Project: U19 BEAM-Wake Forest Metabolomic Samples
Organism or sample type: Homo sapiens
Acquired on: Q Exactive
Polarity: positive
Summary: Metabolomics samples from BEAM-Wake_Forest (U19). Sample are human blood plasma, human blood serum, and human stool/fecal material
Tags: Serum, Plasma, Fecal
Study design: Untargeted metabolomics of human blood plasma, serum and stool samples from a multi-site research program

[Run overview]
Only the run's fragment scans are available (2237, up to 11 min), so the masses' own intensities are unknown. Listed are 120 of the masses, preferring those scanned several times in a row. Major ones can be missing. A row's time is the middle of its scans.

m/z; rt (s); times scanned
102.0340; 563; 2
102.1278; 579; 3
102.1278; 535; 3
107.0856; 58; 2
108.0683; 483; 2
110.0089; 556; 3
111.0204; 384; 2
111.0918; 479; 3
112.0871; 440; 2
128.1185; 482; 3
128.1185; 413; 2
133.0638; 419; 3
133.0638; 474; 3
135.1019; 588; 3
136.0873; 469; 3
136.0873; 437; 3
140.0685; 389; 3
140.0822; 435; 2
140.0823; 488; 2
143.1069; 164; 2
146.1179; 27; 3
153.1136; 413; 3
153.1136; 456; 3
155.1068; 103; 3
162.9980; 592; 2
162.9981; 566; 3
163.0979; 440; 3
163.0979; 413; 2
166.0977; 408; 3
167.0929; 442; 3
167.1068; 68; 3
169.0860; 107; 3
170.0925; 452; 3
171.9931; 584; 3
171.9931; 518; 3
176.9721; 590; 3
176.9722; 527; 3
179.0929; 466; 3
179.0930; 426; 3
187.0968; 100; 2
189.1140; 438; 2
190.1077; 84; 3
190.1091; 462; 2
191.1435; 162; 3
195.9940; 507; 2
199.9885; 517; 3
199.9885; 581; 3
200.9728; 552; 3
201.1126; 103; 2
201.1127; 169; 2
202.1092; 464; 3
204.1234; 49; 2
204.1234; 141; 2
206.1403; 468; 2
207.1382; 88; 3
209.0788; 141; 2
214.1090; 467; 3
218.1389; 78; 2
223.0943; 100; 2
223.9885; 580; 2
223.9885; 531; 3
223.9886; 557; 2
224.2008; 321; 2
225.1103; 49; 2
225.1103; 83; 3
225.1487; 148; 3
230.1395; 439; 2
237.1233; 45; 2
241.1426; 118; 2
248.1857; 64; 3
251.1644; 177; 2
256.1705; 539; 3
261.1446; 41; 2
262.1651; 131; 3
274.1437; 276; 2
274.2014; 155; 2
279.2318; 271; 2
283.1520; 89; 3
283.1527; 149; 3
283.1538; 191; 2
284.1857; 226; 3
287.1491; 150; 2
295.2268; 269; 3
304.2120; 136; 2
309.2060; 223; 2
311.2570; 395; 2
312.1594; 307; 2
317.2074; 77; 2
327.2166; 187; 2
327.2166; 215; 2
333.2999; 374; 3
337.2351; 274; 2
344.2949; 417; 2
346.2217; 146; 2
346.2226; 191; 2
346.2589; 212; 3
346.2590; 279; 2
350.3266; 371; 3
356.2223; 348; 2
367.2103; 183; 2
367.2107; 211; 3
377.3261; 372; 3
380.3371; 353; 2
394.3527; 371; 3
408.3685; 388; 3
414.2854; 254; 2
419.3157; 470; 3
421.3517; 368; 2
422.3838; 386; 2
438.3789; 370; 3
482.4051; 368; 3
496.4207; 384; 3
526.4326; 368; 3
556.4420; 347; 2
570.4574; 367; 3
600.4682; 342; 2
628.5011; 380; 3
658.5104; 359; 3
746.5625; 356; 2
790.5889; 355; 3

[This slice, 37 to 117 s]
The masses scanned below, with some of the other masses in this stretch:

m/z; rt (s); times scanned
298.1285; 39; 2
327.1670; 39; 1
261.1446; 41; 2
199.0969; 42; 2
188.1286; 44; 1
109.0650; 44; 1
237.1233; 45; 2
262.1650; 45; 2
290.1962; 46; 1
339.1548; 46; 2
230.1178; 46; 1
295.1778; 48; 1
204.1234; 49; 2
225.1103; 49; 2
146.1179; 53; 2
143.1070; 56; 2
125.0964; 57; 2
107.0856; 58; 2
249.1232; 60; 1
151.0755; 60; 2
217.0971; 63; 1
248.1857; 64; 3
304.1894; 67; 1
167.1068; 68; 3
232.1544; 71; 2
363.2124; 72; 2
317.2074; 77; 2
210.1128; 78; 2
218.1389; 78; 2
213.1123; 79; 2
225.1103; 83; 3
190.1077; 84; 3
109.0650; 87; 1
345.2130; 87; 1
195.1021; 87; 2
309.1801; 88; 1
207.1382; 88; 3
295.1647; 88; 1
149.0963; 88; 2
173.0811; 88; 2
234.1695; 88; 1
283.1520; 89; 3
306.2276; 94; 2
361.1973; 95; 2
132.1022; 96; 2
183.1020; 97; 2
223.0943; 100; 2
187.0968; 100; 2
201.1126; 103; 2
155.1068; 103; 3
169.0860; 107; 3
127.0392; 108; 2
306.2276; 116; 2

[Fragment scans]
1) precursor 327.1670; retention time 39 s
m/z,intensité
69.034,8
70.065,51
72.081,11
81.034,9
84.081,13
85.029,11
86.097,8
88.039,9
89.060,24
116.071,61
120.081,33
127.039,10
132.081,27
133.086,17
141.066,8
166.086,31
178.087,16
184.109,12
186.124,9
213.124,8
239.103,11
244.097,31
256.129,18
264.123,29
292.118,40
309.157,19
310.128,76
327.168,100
Neutral losses: H2O to 309.157. Low-mass fragments fit 166.086 C9H12NO2+, 132.081 C9H10N+, 120.081 C8H10N+, 116.071 C5H10NO2+, 70.065 C4H8N+. Tentative formulas, best first: C14H23N4O5+, score 0.44. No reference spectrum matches.

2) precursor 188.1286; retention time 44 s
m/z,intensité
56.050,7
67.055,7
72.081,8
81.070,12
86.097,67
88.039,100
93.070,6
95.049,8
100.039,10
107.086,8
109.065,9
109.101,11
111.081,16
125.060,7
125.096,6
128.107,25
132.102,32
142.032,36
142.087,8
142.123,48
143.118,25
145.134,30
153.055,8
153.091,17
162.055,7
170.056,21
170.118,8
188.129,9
Neutral losses: H2O + NH3 to 153.091, CH2O2 to 142.123, C2H4O2 to 128.107. Likely formula C9H17NO3 ([M+H]+, ion C9H18NO3+).

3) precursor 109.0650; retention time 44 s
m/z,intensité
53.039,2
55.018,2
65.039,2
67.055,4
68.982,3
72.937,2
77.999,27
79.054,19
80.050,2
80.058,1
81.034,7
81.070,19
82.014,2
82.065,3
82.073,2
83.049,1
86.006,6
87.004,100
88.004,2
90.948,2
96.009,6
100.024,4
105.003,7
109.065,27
Neutral losses: CO to 81.070, CH2O to 79.054. Ion formula C7H9O+; adduct and structure open. This ion alone may not settle the call. Some main peaks are unassigned, so the spectrum may be mixed.

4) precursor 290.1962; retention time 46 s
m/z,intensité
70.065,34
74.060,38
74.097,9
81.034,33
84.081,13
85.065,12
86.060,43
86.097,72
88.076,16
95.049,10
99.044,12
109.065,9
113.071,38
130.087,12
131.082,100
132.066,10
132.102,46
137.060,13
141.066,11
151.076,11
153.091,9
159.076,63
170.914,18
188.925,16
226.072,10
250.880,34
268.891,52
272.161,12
Ion formula probably C14H28NO5+. The call may need more than this one scan.

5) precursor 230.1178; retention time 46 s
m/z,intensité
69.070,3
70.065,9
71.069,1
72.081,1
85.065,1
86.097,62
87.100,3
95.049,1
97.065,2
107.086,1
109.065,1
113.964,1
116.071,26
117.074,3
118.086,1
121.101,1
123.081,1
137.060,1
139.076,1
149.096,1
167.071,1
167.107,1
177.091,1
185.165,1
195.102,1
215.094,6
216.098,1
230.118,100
Likely formula C14H15NO2 ([M+H]+, ion C14H16NO2+).

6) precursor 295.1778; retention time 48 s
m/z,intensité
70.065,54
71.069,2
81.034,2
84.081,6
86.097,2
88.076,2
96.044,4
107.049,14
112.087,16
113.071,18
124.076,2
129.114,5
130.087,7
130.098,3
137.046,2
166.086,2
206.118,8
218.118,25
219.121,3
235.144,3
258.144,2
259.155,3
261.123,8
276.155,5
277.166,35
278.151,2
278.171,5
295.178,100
Low-mass fragments fit 130.087 C6H12NO2+, 113.071 C5H9N2O+, 112.087 C5H10N3+, 107.049 C7H7O+, 70.065 C4H8N+. No formula scored well. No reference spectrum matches.

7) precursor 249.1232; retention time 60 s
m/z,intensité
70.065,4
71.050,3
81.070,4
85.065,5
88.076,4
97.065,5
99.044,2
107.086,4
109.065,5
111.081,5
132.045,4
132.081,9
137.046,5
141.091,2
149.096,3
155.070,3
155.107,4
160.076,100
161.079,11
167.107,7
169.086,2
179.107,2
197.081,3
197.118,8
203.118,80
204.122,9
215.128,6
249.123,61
Neutral losses: CH2O2 to 203.118. Tentatively CC(NCCc1c[nH]c2ccc(O)cc12)C(=O)O (C13H16N2O3, [M+H]+).
Structure candidates for C13H16N2O3 [M+H]+, most likely first:
- 58% CC(NCCc1c[nH]c2ccc(O)cc12)C(=O)O
- 5% CC(O)C(=O)NCCc1c[nH]c2ccc(O)cc12 (in silico)
- 37% other

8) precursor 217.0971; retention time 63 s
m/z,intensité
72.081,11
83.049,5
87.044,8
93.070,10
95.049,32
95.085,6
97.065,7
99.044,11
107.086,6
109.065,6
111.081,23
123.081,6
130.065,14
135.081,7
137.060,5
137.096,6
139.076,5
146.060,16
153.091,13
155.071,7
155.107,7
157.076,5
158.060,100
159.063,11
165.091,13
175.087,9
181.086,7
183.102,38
Likely formula C12H12N2O2 ([M+H]+, ion C12H13N2O2+).

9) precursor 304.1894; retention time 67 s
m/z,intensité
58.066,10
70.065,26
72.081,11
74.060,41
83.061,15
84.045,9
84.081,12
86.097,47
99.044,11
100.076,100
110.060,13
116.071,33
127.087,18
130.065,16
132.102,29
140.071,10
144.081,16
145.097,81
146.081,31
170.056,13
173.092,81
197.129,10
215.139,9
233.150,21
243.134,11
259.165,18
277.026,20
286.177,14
Low-mass fragments fit 146.081 C6H12NO3+, 116.071 C5H10NO2+, 100.076 C5H10NO+, 86.097 C5H12N+, 74.060 C3H8NO+. No formula scored well. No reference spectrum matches.

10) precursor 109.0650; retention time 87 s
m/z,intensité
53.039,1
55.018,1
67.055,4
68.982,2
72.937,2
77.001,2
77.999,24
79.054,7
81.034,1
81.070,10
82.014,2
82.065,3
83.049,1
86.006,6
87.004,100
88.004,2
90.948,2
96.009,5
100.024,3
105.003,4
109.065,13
Ion formula probably C7H9O+. This ion alone may not settle the call. Some main peaks are unassigned, so the spectrum may be mixed.

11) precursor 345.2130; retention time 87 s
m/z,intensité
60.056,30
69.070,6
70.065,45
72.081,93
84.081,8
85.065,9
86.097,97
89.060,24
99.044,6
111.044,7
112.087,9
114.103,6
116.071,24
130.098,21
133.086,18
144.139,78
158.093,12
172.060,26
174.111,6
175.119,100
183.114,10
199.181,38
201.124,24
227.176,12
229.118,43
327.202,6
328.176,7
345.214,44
Fragments: 175.119 C6H15N4O2+, 86.097 C5H12N+. Ion formula probably C15H29N4O5+.

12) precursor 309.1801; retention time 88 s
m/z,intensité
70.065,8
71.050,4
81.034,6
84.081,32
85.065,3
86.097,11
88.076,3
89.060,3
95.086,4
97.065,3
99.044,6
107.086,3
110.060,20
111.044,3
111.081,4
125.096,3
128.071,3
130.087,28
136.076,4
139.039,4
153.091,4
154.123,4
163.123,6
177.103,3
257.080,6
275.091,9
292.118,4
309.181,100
Neutral losses: C6H10O4 to 163.123. Ion formula probably C16H25N2O4+. This scan alone may not settle the call.

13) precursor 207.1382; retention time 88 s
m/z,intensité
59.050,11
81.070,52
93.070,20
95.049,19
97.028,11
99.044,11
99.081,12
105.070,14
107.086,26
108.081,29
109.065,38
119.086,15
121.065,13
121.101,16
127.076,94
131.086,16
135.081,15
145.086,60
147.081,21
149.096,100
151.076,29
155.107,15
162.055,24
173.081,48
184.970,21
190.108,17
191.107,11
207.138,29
Neutral losses: C4H8 to 151.076. Likely formula C13H18O2 ([M+H]+, ion C13H19O2+).

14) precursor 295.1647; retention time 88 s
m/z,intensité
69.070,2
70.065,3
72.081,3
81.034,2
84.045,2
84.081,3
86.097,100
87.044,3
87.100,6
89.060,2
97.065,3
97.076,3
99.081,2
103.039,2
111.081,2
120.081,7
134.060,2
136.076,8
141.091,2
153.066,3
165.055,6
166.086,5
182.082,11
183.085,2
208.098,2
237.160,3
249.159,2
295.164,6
Assigned product ions: 182.082 C9H12NO3+, 86.097 C5H12N+. Tentatively H-Leu-Tyr-OH, CC(C)CC(N)C(=O)NC(Cc1ccc(O)cc1)C(=O)O or a related isomer (C15H22N2O4, [M+H]+). Class: Carboxylic acids and derivatives.

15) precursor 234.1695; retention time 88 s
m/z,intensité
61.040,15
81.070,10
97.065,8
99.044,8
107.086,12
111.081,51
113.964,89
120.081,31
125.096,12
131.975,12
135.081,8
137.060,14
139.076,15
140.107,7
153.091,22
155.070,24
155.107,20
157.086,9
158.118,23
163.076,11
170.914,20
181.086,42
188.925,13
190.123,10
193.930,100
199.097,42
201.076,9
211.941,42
Fragment formulas: 158.118 C8H16NO2+, 155.107 C9H15O2+, 153.091 C9H13O2+, 139.076 C8H11O2+, 111.081 C7H11O+, 107.086 C8H11+. Ion formula probably C11H24NO4+. Some main peaks are unassigned, so the spectrum may be mixed.

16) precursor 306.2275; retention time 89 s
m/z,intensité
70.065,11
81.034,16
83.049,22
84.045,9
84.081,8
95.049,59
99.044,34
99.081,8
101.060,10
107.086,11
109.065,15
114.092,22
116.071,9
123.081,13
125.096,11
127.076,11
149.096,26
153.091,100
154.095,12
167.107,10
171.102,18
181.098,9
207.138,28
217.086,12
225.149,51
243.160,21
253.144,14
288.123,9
Ion formula probably C15H32NO5+.

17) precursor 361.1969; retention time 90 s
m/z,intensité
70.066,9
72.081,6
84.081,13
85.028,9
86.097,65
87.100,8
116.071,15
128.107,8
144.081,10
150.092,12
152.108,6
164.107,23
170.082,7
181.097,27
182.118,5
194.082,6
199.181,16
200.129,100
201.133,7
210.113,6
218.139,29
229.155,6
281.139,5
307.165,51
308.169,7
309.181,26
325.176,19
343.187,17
Neutral losses: H2O to 343.187, 2 H2O to 325.176, 3 H2O to 307.165. Likely formula C16H28N2O7 ([M+H]+, ion C16H29N2O7+).

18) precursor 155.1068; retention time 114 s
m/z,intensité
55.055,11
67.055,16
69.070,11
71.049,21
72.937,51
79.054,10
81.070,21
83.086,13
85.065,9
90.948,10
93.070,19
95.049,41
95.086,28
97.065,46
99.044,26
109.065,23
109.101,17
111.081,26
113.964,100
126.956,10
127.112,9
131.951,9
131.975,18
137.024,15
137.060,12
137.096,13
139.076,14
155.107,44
Neutral losses: CH2O2 to 109.101, C2H6O to 109.065, C4H8 to 99.044, C2H4O2 to 95.086. Likely formula C9H14O2 ([M+H]+, ion C9H15O2+).

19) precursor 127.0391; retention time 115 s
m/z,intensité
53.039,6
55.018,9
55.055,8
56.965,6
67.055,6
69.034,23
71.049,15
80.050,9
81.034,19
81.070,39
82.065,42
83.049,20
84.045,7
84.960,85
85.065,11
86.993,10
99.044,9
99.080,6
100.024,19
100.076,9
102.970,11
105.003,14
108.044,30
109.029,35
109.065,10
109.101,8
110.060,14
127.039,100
Neutral losses: H2O to 109.029, CO to 99.044, CO2 to 83.049, CH2O2 to 81.034. Peaks explained: 109.029 C6H5O2+, 83.049 C5H7O+, 81.034 C5H5O+, 69.034 C4H5O+. Ion formula probably C6H7O3+. Some main peaks are unassigned, so the spectrum may be mixed.

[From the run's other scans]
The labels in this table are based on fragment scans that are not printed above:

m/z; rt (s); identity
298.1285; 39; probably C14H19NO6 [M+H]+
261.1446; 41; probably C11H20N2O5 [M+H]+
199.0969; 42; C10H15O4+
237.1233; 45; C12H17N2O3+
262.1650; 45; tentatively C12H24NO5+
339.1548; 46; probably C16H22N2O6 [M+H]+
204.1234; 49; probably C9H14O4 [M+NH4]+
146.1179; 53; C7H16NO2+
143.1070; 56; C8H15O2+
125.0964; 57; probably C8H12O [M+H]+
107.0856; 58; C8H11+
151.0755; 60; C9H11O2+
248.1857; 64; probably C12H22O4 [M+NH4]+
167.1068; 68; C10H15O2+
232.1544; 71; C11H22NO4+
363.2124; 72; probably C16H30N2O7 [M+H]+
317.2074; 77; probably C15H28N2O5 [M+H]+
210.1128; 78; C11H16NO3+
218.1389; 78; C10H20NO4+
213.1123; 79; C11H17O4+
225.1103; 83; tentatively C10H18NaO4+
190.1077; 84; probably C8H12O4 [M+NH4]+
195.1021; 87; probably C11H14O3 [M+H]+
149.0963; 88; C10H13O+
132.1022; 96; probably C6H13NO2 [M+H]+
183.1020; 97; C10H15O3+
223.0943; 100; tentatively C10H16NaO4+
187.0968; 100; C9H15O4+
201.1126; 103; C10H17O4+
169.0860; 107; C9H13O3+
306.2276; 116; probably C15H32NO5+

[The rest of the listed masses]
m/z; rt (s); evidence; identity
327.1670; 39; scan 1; not assigned
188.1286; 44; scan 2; probably C9H17NO3 [M+H]+
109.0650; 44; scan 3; probably C7H9O+ (the spectrum may be mixed)
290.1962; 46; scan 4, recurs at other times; tentatively C14H28NO5+ (perhaps background, or a peak's tail)
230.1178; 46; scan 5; probably C14H15NO2 [M+H]+
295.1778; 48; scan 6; not assigned
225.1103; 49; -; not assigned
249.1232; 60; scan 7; tentatively CC(NCCc1c[nH]c2ccc(O)cc12)C(=O)O, C13H16N2O3 [M+H]+
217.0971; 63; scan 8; probably C12H12N2O2 [M+H]+
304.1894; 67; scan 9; not assigned
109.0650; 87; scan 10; tentatively C7H9O+ (the spectrum may be mixed)
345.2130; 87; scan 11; tentatively C15H29N4O5+
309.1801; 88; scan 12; tentatively C16H25N2O4+
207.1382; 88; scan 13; probably C13H18O2 [M+H]+
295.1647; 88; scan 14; tentatively H-Leu-Tyr-OH or an isomer, C15H22N2O4 [M+H]+
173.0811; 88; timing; probably [M+H]+ of the molecule that gives 190.1077 (C8H12O4)
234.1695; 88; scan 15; tentatively C11H24NO4+ (the spectrum may be mixed)
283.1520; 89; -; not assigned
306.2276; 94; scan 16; tentatively C15H32NO5+
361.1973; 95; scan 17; probably C16H28N2O7 [M+H]+
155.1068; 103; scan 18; probably C9H14O2 [M+H]+
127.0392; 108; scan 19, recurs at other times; tentatively C6H7O3+ (the spectrum may be mixed) (perhaps background, or a peak's tail)

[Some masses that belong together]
- At 84 s, 2 masses probably come from one molecule, C8H12O4: 190.1077 [M+NH4]+ and 173.0811 [M+H]+.